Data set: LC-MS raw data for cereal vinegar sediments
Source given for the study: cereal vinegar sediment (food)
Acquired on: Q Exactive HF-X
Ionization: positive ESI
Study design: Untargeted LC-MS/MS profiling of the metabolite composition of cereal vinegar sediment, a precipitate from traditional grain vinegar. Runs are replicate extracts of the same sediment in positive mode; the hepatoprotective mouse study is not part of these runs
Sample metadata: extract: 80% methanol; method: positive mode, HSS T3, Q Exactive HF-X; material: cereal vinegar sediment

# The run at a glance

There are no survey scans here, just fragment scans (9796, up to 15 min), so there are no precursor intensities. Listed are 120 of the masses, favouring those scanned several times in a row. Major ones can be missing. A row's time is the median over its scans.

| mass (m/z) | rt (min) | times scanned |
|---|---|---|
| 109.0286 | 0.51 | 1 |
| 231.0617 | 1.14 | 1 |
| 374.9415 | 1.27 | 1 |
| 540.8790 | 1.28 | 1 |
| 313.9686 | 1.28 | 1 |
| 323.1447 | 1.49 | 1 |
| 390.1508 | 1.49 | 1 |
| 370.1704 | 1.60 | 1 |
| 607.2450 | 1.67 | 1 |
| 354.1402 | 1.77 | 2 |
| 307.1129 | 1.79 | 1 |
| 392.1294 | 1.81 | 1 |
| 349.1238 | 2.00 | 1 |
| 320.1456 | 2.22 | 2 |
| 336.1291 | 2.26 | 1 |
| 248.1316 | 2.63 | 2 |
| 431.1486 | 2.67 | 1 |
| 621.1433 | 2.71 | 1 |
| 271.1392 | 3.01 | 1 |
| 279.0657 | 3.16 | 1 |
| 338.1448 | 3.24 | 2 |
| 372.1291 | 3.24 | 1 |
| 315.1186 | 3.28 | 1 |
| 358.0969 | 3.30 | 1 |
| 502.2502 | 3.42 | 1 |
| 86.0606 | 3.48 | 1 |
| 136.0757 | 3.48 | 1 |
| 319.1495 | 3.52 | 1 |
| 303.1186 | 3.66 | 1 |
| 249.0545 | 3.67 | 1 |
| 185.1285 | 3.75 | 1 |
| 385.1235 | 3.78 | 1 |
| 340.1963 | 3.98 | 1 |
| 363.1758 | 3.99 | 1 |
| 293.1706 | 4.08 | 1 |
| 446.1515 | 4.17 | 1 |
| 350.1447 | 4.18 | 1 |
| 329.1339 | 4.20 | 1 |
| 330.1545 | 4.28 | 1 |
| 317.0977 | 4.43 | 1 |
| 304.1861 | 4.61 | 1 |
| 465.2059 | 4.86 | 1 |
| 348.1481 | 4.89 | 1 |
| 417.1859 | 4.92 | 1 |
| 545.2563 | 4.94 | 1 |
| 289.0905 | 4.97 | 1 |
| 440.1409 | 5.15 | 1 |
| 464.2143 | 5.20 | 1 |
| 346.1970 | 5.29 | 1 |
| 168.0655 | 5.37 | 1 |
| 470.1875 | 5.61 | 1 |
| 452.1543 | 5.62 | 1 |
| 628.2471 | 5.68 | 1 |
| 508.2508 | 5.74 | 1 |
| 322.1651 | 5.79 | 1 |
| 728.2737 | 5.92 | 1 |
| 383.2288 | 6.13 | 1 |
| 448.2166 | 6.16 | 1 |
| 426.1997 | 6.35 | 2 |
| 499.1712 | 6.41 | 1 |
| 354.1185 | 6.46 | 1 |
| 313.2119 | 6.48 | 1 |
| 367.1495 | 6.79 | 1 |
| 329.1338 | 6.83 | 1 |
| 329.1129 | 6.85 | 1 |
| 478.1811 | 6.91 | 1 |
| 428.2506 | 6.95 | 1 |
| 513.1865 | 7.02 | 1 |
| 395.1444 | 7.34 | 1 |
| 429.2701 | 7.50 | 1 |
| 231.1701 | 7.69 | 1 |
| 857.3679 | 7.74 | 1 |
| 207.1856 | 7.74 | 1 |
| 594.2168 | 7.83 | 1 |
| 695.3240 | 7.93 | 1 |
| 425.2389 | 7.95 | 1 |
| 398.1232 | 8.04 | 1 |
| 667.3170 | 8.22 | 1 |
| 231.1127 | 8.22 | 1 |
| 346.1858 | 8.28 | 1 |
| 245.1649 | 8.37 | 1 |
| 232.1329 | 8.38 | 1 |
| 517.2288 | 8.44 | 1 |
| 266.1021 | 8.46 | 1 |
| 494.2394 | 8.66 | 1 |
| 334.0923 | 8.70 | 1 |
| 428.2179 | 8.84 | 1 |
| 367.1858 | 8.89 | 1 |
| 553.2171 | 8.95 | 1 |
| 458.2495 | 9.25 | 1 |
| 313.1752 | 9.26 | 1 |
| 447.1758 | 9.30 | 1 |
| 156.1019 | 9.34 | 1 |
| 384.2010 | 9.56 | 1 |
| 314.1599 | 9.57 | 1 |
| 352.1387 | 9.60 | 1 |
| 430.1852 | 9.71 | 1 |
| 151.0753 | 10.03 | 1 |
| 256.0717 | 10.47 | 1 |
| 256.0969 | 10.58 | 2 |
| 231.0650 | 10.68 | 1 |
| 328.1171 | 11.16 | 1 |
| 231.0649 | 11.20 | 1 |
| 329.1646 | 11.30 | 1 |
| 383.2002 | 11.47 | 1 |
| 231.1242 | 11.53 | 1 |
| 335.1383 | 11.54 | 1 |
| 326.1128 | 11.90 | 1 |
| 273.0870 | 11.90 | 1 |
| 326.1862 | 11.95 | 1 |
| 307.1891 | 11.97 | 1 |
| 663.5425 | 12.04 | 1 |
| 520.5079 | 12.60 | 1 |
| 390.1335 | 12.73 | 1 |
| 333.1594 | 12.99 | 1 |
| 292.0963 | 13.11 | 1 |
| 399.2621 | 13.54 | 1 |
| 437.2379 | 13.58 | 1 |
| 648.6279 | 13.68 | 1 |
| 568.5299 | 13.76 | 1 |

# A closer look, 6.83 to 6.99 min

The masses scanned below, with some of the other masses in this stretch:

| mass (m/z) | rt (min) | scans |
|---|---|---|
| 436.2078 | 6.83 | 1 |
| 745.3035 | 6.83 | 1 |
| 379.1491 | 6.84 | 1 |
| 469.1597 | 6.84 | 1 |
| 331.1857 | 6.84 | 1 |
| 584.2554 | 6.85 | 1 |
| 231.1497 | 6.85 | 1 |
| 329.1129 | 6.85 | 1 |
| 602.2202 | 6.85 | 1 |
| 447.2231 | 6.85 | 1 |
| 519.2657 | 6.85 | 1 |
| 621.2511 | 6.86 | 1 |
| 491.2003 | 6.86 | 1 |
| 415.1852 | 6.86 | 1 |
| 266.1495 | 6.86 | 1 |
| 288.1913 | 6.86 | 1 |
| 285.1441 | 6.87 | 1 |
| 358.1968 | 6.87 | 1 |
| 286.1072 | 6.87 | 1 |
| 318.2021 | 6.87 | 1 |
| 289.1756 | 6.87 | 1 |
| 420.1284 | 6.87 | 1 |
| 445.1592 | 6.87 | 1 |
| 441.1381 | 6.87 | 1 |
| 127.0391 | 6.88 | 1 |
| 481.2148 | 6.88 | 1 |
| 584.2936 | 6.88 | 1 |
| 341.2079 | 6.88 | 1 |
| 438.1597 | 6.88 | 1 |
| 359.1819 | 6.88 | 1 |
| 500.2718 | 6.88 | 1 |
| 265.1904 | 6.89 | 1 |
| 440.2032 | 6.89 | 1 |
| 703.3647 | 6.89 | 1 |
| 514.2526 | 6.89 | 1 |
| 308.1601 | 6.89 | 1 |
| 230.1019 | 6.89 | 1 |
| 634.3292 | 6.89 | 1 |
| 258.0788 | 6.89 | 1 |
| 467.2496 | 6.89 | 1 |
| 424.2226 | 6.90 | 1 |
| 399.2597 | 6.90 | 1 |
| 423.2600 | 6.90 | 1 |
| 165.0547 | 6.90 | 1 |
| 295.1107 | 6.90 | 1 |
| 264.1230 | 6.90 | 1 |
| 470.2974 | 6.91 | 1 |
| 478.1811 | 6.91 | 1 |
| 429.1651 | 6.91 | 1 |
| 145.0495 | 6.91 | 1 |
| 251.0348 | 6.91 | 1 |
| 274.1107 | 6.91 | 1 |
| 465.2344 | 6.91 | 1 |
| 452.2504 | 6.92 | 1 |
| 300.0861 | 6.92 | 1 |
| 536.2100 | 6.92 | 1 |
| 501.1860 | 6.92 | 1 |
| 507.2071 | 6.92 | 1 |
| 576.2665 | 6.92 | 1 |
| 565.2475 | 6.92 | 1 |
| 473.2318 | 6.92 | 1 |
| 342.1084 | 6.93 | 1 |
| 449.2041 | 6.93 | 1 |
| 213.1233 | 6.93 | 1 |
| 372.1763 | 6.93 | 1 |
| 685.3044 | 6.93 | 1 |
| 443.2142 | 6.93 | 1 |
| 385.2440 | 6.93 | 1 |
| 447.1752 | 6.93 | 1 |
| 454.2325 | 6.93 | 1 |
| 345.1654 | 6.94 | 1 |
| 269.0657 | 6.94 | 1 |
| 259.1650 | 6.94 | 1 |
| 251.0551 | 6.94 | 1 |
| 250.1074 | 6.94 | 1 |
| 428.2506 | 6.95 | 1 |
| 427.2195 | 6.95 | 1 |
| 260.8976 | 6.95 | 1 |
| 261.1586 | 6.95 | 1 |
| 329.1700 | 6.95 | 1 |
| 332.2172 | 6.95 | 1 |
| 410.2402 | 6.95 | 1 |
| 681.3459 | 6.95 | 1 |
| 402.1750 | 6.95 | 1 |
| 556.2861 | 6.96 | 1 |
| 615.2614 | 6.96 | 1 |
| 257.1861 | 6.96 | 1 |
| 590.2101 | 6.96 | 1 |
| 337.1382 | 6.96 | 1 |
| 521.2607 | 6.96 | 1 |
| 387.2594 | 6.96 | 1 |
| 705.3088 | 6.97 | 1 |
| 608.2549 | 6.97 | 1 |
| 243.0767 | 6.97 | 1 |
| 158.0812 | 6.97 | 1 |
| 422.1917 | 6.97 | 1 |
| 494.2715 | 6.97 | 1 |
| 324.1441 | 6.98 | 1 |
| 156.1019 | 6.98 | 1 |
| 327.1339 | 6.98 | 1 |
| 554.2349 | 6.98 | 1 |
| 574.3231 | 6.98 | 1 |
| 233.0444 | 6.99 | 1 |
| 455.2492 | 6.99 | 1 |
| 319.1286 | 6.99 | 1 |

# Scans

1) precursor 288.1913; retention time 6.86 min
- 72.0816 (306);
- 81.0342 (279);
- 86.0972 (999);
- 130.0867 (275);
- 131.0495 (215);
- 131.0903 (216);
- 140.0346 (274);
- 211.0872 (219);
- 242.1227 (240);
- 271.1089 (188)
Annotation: Ion C13H26N3O4+, likely [M+H]+ of C13H25N3O4; structure open. This scan alone may not settle the call. (p = 0.83).
Peaks: 72.0816 C4H10N+; 81.0342 C5H5O+; 86.0972 C5H12N+; 130.0867 C6H12NO2+; 131.0495 C9H7O+; 140.0346 C6H6NO3+
Candidates for C13H25N3O4 [M+H]+, with the chance of each: Ile-Gly-Val, CCC(C)C(N)C(=O)NCC(=O)NC(C(=O)O)C(C)C 0.45; Leu-Gly-Val, CC(C)CC(N)C(=O)NCC(=O)NC(C(=O)O)C(C)C 0.05; something else 0.50

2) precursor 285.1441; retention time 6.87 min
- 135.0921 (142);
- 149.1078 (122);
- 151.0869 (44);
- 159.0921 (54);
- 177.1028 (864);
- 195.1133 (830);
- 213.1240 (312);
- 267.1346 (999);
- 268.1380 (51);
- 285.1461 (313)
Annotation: Ion C13H21N2O5+, likely [M+H]+ of C13H20N2O5; structure open. (p = 0.98).
Peaks: 135.0921 C8H11N2+; 149.1078 C9H13N2+; 151.0869 C8H11N2O+; 159.0921 C10H11N2+; 177.1028 C10H13N2O+; 195.1133 C10H15N2O2+ (loss of C3H6O3); 213.1240 C10H17N2O3+ (loss of C3H4O2); 267.1346 C13H19N2O4+ (loss of H2O); 285.1461 precursor

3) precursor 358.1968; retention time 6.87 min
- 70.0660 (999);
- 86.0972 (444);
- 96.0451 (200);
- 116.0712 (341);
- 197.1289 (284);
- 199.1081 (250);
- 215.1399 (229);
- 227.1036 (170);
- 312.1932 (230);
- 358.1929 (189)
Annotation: Ion C16H28N3O6+, likely [M+H]+ of C16H27N3O6; structure open. (p = 0.93). Likely class: Carboxylic acids and derivatives.
Peaks: 70.0660 C4H8N+; 86.0972 C5H12N+; 96.0451 C5H6NO+; 116.0712 C5H10NO2+; 197.1289 C10H17N2O2+; 199.1081 C9H15N2O3+; 215.1399 C10H19N2O3+; 227.1036 C10H15N2O4+; 312.1932 C15H26N3O4+ (loss of CH2O2)
Candidates for C16H27N3O6 [M+H]+, with the chance of each: Glu-Leu-Pro, CC(C)CC(NC(=O)C(N)CCC(=O)O)C(=O)N1CCCC1C(=O)O 0.09; Ile-Glu-Pro, CCC(C)C(N)C(=O)NC(CCC(=O)O)C(=O)N1CCCC1C(=O)O 0.05; Leu-Glu-Pro, CC(C)CC(N)C(=O)NC(CCC(=O)O)C(=O)N1CCCC1C(=O)O 0.04; Glu-Ile-Pro, CCC(C)C(NC(=O)C(N)CCC(=O)O)C(=O)N1CCCC1C(=O)O 0.03; something else 0.79

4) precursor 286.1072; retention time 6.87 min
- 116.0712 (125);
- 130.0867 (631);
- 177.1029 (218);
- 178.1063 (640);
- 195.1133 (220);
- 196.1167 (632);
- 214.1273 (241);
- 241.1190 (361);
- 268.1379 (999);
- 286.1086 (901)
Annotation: Best ion formula, uncertain: C16H16NO4+. Another ion of the same compound would help confirm this. Much of the strong signal is not assigned to this ion.

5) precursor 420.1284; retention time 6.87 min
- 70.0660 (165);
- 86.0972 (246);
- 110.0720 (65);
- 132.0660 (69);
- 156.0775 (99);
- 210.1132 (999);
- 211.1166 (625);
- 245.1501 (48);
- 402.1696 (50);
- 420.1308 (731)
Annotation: Fragments with one fitting formula: 156.0775 C6H10N3O2+, 132.0660 C5H10NO3+, 110.0720 C5H8N3+, 86.0972 C5H12N+, 70.0660 C4H8N+. Often a marker: 86.0972 (leucine or isoleucine immonium), 70.0660 (proline immonium); isomers are possible. Formula candidates: C14H23N5O8P+, score 0.13. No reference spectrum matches.

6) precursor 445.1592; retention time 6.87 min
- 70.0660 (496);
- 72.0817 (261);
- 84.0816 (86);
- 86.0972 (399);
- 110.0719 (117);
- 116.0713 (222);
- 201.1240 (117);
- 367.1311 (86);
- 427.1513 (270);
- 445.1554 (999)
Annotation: Mass differences fit H2O to 427.1513. Formula candidates: C22H25N2O8+, score 0.70. If right, neutral C22H24N2O8, [M+H]+. Under C22H25N2O8+: fragments: 427.1513 C22H23N2O7+, 367.1311 C20H19N2O5+, 201.1240 C9H17N2O3+, 116.0713 C5H10NO2+, 86.0972 C5H12N+, 84.0816 C5H10N+, 72.0817 C4H10N+, 70.0660 C4H8N+. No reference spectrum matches.

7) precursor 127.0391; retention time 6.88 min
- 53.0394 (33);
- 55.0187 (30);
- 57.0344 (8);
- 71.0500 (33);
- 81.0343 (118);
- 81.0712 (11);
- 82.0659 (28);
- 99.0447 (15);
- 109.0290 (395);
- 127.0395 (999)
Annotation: Ion formula C6H7O3+; adduct and structure open. (p = 1.00).
Peaks: 53.0394 C4H5+ (loss of C2H2O3); 55.0187 C3H3O+ (loss of C3H4O2); 71.0500 C4H7O+ (loss of C2O2); 81.0343 C5H5O+ (loss of CH2O2); 109.0290 C6H5O2+ (loss of H2O); 127.0395 precursor

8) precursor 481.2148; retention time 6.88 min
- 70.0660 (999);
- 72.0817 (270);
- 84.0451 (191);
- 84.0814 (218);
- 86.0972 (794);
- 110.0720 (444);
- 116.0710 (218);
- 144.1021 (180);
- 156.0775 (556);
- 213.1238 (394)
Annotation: Fragments with one fitting formula: 156.0775 C6H10N3O2+, 116.0710 C5H10NO2+, 110.0720 C5H8N3+, 86.0972 C5H12N+, 84.0814 C5H10N+, 84.0451 C4H6NO+, 72.0817 C4H10N+, 70.0660 C4H8N+. Often a marker: 110.0720 (histidine immonium), 86.0972 (leucine or isoleucine immonium), 84.0814 (lysine or pipecolate immonium); isomers are possible. Formula: undetermined. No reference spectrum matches.

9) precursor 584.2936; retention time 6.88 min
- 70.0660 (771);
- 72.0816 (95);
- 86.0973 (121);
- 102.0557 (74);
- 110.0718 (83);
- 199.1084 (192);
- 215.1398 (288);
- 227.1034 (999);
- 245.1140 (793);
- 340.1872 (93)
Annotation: Ion C26H42N5O10+, likely [M+H]+ of C26H41N5O10; structure open. (p = 0.95). Likely class: Polypeptides.
Peaks: 70.0660 C4H8N+; 72.0816 C4H10N+; 86.0973 C5H12N+; 102.0557 C4H8NO2+; 110.0718 C5H8N3+; 199.1084 C9H15N2O3+; 215.1398 C10H19N2O3+; 227.1034 C10H15N2O4+; 245.1140 C10H17N2O5+; 340.1872 C16H26N3O5+

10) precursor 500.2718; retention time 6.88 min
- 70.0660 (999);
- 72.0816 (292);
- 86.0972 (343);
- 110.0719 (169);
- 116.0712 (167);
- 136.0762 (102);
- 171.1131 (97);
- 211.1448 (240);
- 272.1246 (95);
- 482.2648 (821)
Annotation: Best ion formula, uncertain: C22H38N5O8+. This spectrum alone may not be enough to confirm it. (p = 0.64).
Peaks: 70.0660 C4H8N+; 72.0816 C4H10N+; 86.0972 C5H12N+; 110.0719 C5H8N3+; 116.0712 C5H10NO2+; 136.0762 C8H10NO+; 171.1131 C8H15N2O2+; 211.1448 C11H19N2O2+; 272.1246 C11H18N3O5+; 482.2648 C22H36N5O7+ (loss of H2O)

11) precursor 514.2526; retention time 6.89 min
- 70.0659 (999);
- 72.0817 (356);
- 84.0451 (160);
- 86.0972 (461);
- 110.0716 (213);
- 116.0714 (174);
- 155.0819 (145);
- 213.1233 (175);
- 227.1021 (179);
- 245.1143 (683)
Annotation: Fragments with one fitting formula: 155.0819 C7H11N2O2+, 116.0714 C5H10NO2+, 110.0716 C5H8N3+, 86.0972 C5H12N+, 84.0451 C4H6NO+, 72.0817 C4H10N+, 70.0659 C4H8N+. Often a marker: 110.0716 (histidine immonium), 86.0972 (leucine or isoleucine immonium), 84.0451 (glutamate or glutamine fragment); isomers are possible. Formula: undetermined. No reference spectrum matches.

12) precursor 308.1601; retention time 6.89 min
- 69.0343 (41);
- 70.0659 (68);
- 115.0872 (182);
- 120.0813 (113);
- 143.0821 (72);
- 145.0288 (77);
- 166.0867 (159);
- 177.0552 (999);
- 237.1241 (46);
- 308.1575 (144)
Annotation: Ion C15H22N3O4+, likely [M+H]+ of C15H21N3O4; structure open. (p = 0.96).
Peaks: 69.0343 C4H5O+; 70.0659 C4H8N+; 115.0872 C5H11N2O+; 120.0813 C8H10N+; 143.0821 C6H11N2O2+; 145.0288 C9H5O2+; 166.0867 C9H12NO2+; 177.0552 C10H9O3+; 237.1241 C12H17N2O3+ (loss of C3H5NO)

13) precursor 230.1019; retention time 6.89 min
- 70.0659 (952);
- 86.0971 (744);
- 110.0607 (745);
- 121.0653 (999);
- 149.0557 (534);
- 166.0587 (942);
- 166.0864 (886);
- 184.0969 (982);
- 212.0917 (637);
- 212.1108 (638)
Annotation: Ion C10H16NO5+, likely [M+H]+ of C10H15NO5; structure open. (p = 0.83).
Peaks: 70.0659 C4H8N+; 86.0971 C5H12N+; 110.0607 C6H8NO+; 121.0653 C8H9O+; 166.0864 C9H12NO2+ (loss of CH2O2 + H2O); 184.0969 C9H14NO3+ (loss of CH2O2); 212.0917 C10H14NO4+ (loss of H2O)

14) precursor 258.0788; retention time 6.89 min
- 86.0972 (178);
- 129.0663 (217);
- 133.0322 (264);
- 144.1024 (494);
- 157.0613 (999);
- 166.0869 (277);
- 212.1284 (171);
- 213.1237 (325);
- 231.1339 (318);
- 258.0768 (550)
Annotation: Fragments with one fitting formula: 144.1024 C7H14NO2+, 86.0972 C5H12N+. Often a marker: 86.0972 (leucine or isoleucine immonium); isomers are possible. Formula: undetermined. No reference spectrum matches.

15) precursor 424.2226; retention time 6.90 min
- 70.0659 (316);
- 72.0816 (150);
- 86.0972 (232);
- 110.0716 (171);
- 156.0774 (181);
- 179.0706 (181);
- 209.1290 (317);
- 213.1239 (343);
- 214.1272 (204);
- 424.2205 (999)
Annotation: Fragments with one fitting formula: 156.0774 C6H10N3O2+, 110.0716 C5H8N3+, 86.0972 C5H12N+, 72.0816 C4H10N+, 70.0659 C4H8N+. Often a marker: 110.0716 (histidine immonium), 86.0972 (leucine or isoleucine immonium), 70.0659 (proline immonium); isomers are possible. Formula: undetermined. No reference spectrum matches.

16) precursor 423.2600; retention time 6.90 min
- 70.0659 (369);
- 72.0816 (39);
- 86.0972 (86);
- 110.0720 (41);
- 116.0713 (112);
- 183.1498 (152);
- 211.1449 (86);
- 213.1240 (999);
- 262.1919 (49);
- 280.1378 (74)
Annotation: Ion C21H35N4O5+, likely [M+H]+ of C21H34N4O5; structure open. (p = 0.99). Likely class: Polypeptides.
Peaks: 70.0659 C4H8N+; 86.0972 C5H12N+; 110.0720 C5H8N3+; 116.0713 C5H10NO2+; 183.1498 C10H19N2O+; 211.1449 C11H19N2O2+; 213.1240 C10H17N2O3+; 262.1919 C15H24N3O+

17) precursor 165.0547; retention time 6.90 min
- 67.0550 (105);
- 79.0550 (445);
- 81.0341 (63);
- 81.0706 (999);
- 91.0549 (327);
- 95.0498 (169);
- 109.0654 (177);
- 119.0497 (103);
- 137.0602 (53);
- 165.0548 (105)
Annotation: Ion formula C9H9O3+; adduct and structure open. (p = 1.00).
Peaks: 67.0550 C5H7+ (loss of C4H2O3); 79.0550 C6H7+ (loss of C3H2O3); 81.0341 C5H5O+ (loss of C4H4O2); 81.0706 C6H9+ (loss of C3O3); 91.0549 C7H7+ (loss of C2H2O3); 95.0498 C6H7O+ (loss of C3H2O2); 109.0654 C7H9O+ (loss of C2O2); 119.0497 C8H7O+ (loss of CH2O2); 137.0602 C8H9O2+ (loss of CO); 165.0548 precursor

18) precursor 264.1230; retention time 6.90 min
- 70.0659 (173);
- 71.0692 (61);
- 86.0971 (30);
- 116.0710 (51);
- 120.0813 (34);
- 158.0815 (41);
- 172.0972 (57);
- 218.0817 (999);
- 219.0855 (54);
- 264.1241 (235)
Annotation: Best ion formula, uncertain: C14H18NO4+. (p = 0.69).
Peaks: 70.0659 C4H8N+; 116.0710 C5H10NO2+; 158.0815 C7H12NO3+; 172.0972 C8H14NO3+ (loss of C6H4O); 218.0817 C12H12NO3+ (loss of C2H6O); 264.1241 precursor
Candidates for C14H17NO4 [M+H]+, with the chance of each: 2-(2,2-diethoxyethyl)isoindole-1,3-dione, CCOC(CN1C(=O)c2ccccc2C1=O)OCC 0.17; something else 0.83

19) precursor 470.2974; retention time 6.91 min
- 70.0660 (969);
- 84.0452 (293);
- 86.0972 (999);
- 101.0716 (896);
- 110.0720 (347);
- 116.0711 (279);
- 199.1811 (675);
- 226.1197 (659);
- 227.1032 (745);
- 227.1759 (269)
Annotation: Ion C22H40N5O6+, likely [M+H]+ of C22H39N5O6; structure open. (p = 0.99).
Peaks: 70.0660 C4H8N+; 84.0452 C4H6NO+; 86.0972 C5H12N+; 101.0716 C4H9N2O+; 110.0720 C5H8N3+; 116.0711 C5H10NO2+; 199.1811 C11H23N2O+; 226.1197 C10H16N3O3+; 227.1032 C10H15N2O4+; 227.1759 C12H23N2O2+

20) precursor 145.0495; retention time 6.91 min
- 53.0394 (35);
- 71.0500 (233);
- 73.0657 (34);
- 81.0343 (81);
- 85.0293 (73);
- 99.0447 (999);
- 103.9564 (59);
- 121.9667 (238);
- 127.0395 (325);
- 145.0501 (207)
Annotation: Ion formula C6H9O4+; adduct and structure open. (p = 1.00).
Peaks: 71.0500 C4H7O+ (loss of C2H2O3); 81.0343 C5H5O+ (loss of CH2O2 + H2O); 85.0293 C4H5O2+ (loss of C2H4O2); 99.0447 C5H7O2+ (loss of CH2O2); 127.0395 C6H7O3+ (loss of H2O); 145.0501 precursor

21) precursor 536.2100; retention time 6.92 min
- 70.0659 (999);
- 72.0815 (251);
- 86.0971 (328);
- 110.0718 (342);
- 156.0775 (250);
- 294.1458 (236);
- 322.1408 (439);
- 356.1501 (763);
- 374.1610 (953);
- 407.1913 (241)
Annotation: Fragments with one fitting formula: 156.0775 C6H10N3O2+, 110.0718 C5H8N3+, 86.0971 C5H12N+, 72.0815 C4H10N+, 70.0659 C4H8N+. Often a marker: 110.0718 (histidine immonium), 86.0971 (leucine or isoleucine immonium), 70.0659 (proline immonium); isomers are possible. Formula: undetermined. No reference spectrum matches.

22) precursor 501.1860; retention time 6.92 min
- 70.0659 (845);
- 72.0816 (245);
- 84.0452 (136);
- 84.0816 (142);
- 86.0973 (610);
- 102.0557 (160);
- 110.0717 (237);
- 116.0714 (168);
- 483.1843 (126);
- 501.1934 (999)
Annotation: Fragments with one fitting formula: 116.0714 C5H10NO2+, 110.0717 C5H8N3+, 102.0557 C4H8NO2+, 86.0973 C5H12N+, 84.0816 C5H10N+, 84.0452 C4H6NO+, 72.0816 C4H10N+, 70.0659 C4H8N+. Often a marker: 110.0717 (histidine immonium), 86.0973 (leucine or isoleucine immonium), 84.0816 (lysine or pipecolate immonium); isomers are possible. Formula: undetermined. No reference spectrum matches.

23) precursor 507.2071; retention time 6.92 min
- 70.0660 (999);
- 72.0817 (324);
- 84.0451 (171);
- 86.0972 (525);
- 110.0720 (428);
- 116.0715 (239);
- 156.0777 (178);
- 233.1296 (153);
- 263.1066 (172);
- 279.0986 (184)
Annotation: Fragments with one fitting formula: 156.0777 C6H10N3O2+, 116.0715 C5H10NO2+, 110.0720 C5H8N3+, 86.0972 C5H12N+, 84.0451 C4H6NO+, 70.0660 C4H8N+. Often a marker: 110.0720 (histidine immonium), 86.0972 (leucine or isoleucine immonium), 84.0451 (glutamate or glutamine fragment); isomers are possible. Formula: undetermined. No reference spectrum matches.

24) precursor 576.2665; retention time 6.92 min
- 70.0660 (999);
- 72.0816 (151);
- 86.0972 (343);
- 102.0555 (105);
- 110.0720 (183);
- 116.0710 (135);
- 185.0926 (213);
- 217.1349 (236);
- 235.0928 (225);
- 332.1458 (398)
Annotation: Ion C27H38N5O9+, likely [M+H]+ of C27H37N5O9; structure open. (p = 0.95). Likely class: Polypeptides.
Peaks: 70.0660 C4H8N+; 72.0816 C4H10N+; 86.0972 C5H12N+; 102.0555 C4H8NO2+; 110.0720 C5H8N3+; 116.0710 C5H10NO2+; 185.0926 C8H13N2O3+; 217.1349 C13H17N2O+; 235.0928 C8H15N2O6+; 332.1458 C13H22N3O7+

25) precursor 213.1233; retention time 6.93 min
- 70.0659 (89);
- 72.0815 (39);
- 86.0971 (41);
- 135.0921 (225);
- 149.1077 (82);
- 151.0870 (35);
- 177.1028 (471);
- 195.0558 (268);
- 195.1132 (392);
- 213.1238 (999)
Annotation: Ion C10H17N2O3+, likely [M+H]+ of C10H16N2O3; structure open. (p = 0.96). Likely class: Diazines.
Peaks: 70.0659 C4H8N+; 72.0815 C4H10N+; 86.0971 C5H12N+; 135.0921 C8H11N2+ (loss of C2H6O3); 149.1077 C9H13N2+ (loss of CH2O2 + H2O); 151.0870 C8H11N2O+ (loss of C2H6O2); 177.1028 C10H13N2O+ (loss of 2 H2O); 195.1132 C10H15N2O2+ (loss of H2O); 213.1238 precursor
Candidates for C10H16N2O3 [M+H]+, with the chance of each: Cc1cnc(C)c(CC(O)C(O)CO)n1 (in silico) 0.08; 4-(5,6-dimethylpyrazin-2-yl)butane-1,2,3-triol, Cc1ncc(CC(O)C(O)CO)nc1C 0.07; Cc1cnc(CC(O)C(O)CO)c(C)n1 (in silico) 0.04; something else 0.81

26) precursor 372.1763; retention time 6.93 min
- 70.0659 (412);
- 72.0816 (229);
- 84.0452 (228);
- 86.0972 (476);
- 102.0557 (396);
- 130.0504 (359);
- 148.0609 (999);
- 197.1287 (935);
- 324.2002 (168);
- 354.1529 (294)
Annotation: Ion C16H26N3O7+, likely [M+H]+ of C16H25N3O7; structure open. (p = 0.96).
Peaks: 70.0659 C4H8N+; 72.0816 C4H10N+; 84.0452 C4H6NO+; 86.0972 C5H12N+; 102.0557 C4H8NO2+; 130.0504 C5H8NO3+; 148.0609 C5H10NO4+; 197.1287 C10H17N2O2+

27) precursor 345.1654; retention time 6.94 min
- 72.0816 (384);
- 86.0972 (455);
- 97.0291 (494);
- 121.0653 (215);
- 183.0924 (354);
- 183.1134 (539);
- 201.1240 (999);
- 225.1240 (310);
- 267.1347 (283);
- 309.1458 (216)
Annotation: Best ion formula, uncertain: C15H25N2O7+. Another ion of the same compound would help confirm this. (p = 0.50).
Peaks: 72.0816 C4H10N+; 86.0972 C5H12N+; 97.0291 C5H5O2+; 121.0653 C8H9O+; 183.0924 C12H11N2+; 183.1134 C9H15N2O2+; 201.1240 C9H17N2O3+; 225.1240 C11H17N2O3+; 267.1347 C13H19N2O4+ (loss of C2H6O3); 309.1458 C15H21N2O5+ (loss of 2 H2O)

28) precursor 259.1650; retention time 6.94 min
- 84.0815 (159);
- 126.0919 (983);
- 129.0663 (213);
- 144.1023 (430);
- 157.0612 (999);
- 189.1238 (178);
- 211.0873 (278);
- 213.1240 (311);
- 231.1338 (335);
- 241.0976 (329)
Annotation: Ion C12H23N2O4+, likely [M+H]+ of C12H22N2O4; structure open. (p = 0.95).
Peaks: 84.0815 C5H10N+; 126.0919 C7H12NO+; 129.0663 C5H9N2O2+; 144.1023 C7H14NO2+; 157.0612 C6H9N2O3+; 189.1238 C8H17N2O3+ (loss of C4H6O); 213.1240 C10H17N2O3+ (loss of C2H6O)

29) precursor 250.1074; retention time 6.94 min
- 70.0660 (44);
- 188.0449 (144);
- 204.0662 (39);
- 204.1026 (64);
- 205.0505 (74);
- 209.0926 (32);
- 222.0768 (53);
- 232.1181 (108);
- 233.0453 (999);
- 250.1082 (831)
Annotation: Best ion formula, uncertain: C13H16NO4+. Another ion of the same compound would help confirm this.

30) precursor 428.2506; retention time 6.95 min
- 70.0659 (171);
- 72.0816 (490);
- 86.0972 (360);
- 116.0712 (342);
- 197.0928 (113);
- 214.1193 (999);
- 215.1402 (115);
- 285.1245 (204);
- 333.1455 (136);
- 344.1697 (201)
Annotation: Ion C19H34N5O6+, likely [M+H]+ of C19H33N5O6; structure open. (p = 0.82). Likely class: Carboxylic acids and derivatives.
Peaks: 70.0659 C4H8N+; 72.0816 C4H10N+; 86.0972 C5H12N+; 116.0712 C5H10NO2+; 197.0928 C9H13N2O3+; 214.1193 C9H16N3O3+; 215.1402 C10H19N2O3+; 285.1245 C16H17N2O3+; 344.1697 C14H24N4O6+•

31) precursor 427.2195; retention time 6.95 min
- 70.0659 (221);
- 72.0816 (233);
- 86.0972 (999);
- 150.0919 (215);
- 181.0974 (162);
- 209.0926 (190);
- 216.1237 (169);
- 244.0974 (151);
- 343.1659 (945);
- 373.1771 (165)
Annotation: Fragments with one fitting formula: 150.0919 C9H12NO+, 86.0972 C5H12N+, 72.0816 C4H10N+, 70.0659 C4H8N+. Often a marker: 86.0972 (leucine or isoleucine immonium), 70.0659 (proline immonium); isomers are possible. Formula: undetermined. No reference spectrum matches.

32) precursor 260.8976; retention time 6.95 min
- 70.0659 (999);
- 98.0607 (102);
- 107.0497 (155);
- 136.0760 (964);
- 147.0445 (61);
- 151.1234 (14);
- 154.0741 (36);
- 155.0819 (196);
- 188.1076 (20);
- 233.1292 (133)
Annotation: Formula: undetermined. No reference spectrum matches.

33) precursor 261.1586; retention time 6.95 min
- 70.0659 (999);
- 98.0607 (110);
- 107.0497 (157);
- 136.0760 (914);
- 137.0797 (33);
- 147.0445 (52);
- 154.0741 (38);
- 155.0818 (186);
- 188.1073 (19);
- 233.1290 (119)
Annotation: Mass differences fit C2H4 to 233.1290. Formula candidates: C15H21N2O2+, score 0.55. Under C15H21N2O2+: fragments: 233.1290 C13H17N2O2+, 155.0818 C7H11N2O2+, 147.0445 C9H7O2+, 136.0760 C8H10NO+, 107.0497 C7H7O+, 98.0607 C5H8NO+, 70.0659 C4H8N+. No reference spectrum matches.

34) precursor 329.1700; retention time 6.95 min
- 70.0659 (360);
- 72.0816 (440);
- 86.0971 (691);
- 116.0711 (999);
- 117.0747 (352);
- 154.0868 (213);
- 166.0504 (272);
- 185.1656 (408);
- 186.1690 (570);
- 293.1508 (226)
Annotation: Best ion formula, uncertain: C15H25N2O6+. Another ion of the same compound would help confirm this. (p = 0.87).
Peaks: 70.0659 C4H8N+; 72.0816 C4H10N+; 86.0971 C5H12N+; 116.0711 C5H10NO2+; 154.0868 C8H12NO2+; 166.0504 C8H8NO3+; 185.1656 C10H21N2O+; 293.1508 C15H21N2O4+ (loss of 2 H2O)

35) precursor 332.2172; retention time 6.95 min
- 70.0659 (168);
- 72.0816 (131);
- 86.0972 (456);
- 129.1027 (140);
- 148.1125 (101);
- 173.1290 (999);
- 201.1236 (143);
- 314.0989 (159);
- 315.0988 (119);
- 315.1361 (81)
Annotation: Ion C15H30N3O5+, likely [M+H]+ of C15H29N3O5; structure open. (p = 0.97).
Peaks: 70.0659 C4H8N+; 72.0816 C4H10N+; 86.0972 C5H12N+; 129.1027 C6H13N2O+; 148.1125 C10H14N+; 173.1290 C8H17N2O2+; 201.1236 C9H17N2O3+

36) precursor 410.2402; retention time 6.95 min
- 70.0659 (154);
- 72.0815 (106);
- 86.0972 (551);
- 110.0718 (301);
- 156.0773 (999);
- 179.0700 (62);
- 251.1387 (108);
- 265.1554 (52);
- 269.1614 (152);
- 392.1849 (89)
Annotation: Best ion formula, uncertain: C19H32N5O5+. Another ion of the same compound would help confirm this. (p = 0.81).
Peaks: 70.0659 C4H8N+; 72.0815 C4H10N+; 86.0972 C5H12N+; 110.0718 C5H8N3+; 156.0773 C6H10N3O2+; 251.1387 C11H17N5O2+•; 265.1554 C14H21N2O3+; 269.1614 C12H21N4O3+

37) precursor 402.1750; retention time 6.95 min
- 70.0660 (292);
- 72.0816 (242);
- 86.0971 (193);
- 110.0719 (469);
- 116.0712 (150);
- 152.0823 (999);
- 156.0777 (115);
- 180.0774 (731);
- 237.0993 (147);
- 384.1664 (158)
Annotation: Mass differences fit H2O to 384.1664. Fragments with one fitting formula: 156.0777 C6H10N3O2+, 152.0823 C7H10N3O+, 116.0712 C5H10NO2+, 110.0719 C5H8N3+, 86.0971 C5H12N+, 72.0816 C4H10N+, 70.0660 C4H8N+. Often a marker: 110.0719 (histidine immonium), 86.0971 (leucine or isoleucine immonium), 70.0660 (proline immonium); isomers are possible. Formula: undetermined. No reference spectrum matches.

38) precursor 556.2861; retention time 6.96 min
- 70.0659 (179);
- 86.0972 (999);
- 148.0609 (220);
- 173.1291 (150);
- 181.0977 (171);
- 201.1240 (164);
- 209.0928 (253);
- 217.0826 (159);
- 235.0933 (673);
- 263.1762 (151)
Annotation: Fragments with one fitting formula: 173.1291 C8H17N2O2+, 86.0972 C5H12N+, 70.0659 C4H8N+. Often a marker: 86.0972 (leucine or isoleucine immonium), 70.0659 (proline immonium); isomers are possible. Formula candidates: C26H42N3O10+, score 0.14. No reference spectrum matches.

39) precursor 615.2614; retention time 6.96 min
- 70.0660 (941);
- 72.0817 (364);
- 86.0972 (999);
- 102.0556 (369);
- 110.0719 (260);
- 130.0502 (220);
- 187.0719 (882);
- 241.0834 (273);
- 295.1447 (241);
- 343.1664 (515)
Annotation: Fragments with one fitting formula: 130.0502 C5H8NO3+, 110.0719 C5H8N3+, 102.0556 C4H8NO2+, 86.0972 C5H12N+, 72.0817 C4H10N+, 70.0660 C4H8N+. Often a marker: 110.0719 (histidine immonium), 86.0972 (leucine or isoleucine immonium), 70.0660 (proline immonium); isomers are possible. Formula: undetermined. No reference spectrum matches.

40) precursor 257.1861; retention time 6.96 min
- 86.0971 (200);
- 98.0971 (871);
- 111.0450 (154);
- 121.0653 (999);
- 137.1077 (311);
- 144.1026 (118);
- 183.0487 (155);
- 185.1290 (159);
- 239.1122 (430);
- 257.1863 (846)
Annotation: Ion C13H25N2O3+, likely [M+H]+ of C13H24N2O3; structure open. (p = 0.72).
Peaks: 86.0971 C5H12N+; 98.0971 C6H12N+; 111.0450 C6H7O2+; 121.0653 C8H9O+; 137.1077 C8H13N2+; 144.1026 C7H14NO2+; 185.1290 C9H17N2O2+ (loss of C4H8O); 257.1863 precursor

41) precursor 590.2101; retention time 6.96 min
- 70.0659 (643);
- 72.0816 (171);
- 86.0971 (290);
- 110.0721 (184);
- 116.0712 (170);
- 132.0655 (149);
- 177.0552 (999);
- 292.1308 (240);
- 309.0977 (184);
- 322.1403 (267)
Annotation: Fragments with one fitting formula: 132.0655 C5H10NO3+, 116.0712 C5H10NO2+, 110.0721 C5H8N3+, 86.0971 C5H12N+, 72.0816 C4H10N+, 70.0659 C4H8N+. Often a marker: 110.0721 (histidine immonium), 86.0971 (leucine or isoleucine immonium), 70.0659 (proline immonium); isomers are possible. Formula candidates: C29H33N3NaO9+, score 0.09. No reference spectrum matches.

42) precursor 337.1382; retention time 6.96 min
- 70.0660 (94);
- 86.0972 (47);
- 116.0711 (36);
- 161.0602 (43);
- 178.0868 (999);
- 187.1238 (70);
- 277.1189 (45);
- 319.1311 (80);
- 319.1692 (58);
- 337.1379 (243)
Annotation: Best ion formula, uncertain: C16H21N2O6+. This scan alone may not settle the call. (p = 0.69).
Peaks: 70.0660 C4H8N+; 86.0972 C5H12N+; 161.0602 C10H9O2+; 178.0868 C10H12NO2+; 187.1238 C12H15N2+; 277.1189 C14H17N2O4+ (loss of C2H4O2); 319.1311 C16H19N2O5+ (loss of H2O); 337.1379 precursor

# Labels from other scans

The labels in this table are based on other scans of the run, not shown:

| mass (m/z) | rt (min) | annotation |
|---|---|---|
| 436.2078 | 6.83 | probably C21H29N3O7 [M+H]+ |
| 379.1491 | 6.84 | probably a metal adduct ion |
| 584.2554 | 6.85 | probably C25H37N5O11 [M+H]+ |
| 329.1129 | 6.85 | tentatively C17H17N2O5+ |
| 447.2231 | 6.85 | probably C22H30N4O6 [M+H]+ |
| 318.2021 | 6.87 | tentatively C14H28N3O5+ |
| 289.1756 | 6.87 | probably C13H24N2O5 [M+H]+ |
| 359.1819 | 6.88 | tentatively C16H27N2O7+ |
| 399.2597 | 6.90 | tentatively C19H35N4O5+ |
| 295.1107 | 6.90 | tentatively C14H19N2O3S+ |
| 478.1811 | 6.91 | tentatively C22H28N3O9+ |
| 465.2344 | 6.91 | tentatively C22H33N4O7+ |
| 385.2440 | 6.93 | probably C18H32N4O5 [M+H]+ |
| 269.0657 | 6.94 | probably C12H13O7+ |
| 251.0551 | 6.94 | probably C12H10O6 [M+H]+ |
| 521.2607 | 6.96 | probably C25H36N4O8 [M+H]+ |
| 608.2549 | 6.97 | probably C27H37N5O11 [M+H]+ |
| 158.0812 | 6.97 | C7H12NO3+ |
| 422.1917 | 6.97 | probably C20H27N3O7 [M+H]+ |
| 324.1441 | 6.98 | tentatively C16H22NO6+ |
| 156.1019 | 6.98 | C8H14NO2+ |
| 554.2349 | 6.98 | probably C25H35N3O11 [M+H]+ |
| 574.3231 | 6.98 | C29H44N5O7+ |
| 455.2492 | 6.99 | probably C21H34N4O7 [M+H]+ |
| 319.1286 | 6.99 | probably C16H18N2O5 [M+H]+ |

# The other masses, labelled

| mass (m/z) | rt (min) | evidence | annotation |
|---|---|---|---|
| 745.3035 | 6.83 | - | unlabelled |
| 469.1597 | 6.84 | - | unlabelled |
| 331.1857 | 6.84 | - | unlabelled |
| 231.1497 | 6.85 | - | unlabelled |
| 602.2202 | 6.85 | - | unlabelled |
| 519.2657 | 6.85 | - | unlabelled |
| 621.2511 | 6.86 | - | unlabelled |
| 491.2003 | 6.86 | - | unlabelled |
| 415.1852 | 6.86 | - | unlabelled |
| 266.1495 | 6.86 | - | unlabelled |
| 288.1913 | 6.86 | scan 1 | probably C13H25N3O4 [M+H]+ |
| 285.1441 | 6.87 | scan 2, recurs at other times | probably C13H20N2O5 [M+H]+ (perhaps background, or a peak's tail) |
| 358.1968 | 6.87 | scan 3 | probably C16H27N3O6 [M+H]+ |
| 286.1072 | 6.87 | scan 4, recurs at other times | tentatively C16H16NO4+ (the spectrum may be mixed) (perhaps background, or a peak's tail) |
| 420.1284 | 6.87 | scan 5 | unlabelled |
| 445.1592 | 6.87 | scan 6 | unlabelled |
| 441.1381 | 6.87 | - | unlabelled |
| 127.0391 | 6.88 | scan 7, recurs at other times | C6H7O3+ (perhaps background, or a peak's tail) |
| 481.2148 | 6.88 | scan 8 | unlabelled |
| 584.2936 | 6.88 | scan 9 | probably C26H41N5O10 [M+H]+ |
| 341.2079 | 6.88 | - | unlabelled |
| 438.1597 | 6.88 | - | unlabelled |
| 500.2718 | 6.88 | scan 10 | tentatively C22H38N5O8+ |
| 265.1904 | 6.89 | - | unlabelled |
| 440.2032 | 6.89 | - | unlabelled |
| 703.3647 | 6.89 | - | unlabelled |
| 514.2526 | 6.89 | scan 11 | unlabelled |
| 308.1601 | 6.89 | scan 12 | probably C15H21N3O4 [M+H]+ |
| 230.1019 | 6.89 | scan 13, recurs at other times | probably C10H15NO5 [M+H]+ (perhaps background, or a peak's tail) |
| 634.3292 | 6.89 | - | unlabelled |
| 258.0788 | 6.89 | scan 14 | unlabelled |
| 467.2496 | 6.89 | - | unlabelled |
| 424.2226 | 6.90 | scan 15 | unlabelled |
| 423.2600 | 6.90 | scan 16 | probably C21H34N4O5 [M+H]+ |
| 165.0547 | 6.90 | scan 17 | C9H9O3+ |
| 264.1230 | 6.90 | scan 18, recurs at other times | tentatively C14H18NO4+ (perhaps background, or a peak's tail) |
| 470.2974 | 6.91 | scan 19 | probably C22H39N5O6 [M+H]+ |
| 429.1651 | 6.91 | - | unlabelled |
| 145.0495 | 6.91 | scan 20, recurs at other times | C6H9O4+ (perhaps background, or a peak's tail) |
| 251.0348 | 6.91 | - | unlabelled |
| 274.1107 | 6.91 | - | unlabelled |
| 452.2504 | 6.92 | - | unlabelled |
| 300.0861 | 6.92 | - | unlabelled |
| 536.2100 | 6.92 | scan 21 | unlabelled |
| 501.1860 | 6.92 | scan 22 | unlabelled |
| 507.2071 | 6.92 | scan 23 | unlabelled |
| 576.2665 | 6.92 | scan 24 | probably C27H37N5O9 [M+H]+ |
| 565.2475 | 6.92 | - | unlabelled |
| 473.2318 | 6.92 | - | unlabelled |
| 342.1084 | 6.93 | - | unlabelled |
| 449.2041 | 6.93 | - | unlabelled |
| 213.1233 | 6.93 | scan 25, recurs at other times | probably C10H16N2O3 [M+H]+ (perhaps background, or a peak's tail) |
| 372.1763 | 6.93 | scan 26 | probably C16H25N3O7 [M+H]+ |
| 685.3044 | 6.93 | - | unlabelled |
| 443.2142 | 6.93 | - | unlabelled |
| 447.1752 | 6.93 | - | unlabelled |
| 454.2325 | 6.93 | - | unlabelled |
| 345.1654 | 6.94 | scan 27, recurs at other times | tentatively C15H25N2O7+ (perhaps background, or a peak's tail) |
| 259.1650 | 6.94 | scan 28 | probably C12H22N2O4 [M+H]+ |
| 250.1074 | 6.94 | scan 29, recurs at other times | tentatively C13H16NO4+ (perhaps background, or a peak's tail) |
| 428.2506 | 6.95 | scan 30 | probably C19H33N5O6 [M+H]+ |
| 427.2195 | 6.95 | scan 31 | unlabelled |
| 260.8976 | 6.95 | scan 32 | unlabelled |
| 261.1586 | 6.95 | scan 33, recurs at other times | unlabelled (perhaps background, or a peak's tail) |
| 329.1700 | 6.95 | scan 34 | tentatively C15H25N2O6+ |
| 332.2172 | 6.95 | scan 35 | probably C15H29N3O5 [M+H]+ |
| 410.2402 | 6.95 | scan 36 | tentatively C19H32N5O5+ |
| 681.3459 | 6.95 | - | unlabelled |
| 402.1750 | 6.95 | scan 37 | unlabelled |
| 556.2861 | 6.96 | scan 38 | unlabelled |
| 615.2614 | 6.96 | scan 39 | unlabelled |
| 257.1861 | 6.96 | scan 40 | probably C13H24N2O3 [M+H]+ |
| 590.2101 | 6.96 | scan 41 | unlabelled |
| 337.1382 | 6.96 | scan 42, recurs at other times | tentatively C16H21N2O6+ (perhaps background, or a peak's tail) |
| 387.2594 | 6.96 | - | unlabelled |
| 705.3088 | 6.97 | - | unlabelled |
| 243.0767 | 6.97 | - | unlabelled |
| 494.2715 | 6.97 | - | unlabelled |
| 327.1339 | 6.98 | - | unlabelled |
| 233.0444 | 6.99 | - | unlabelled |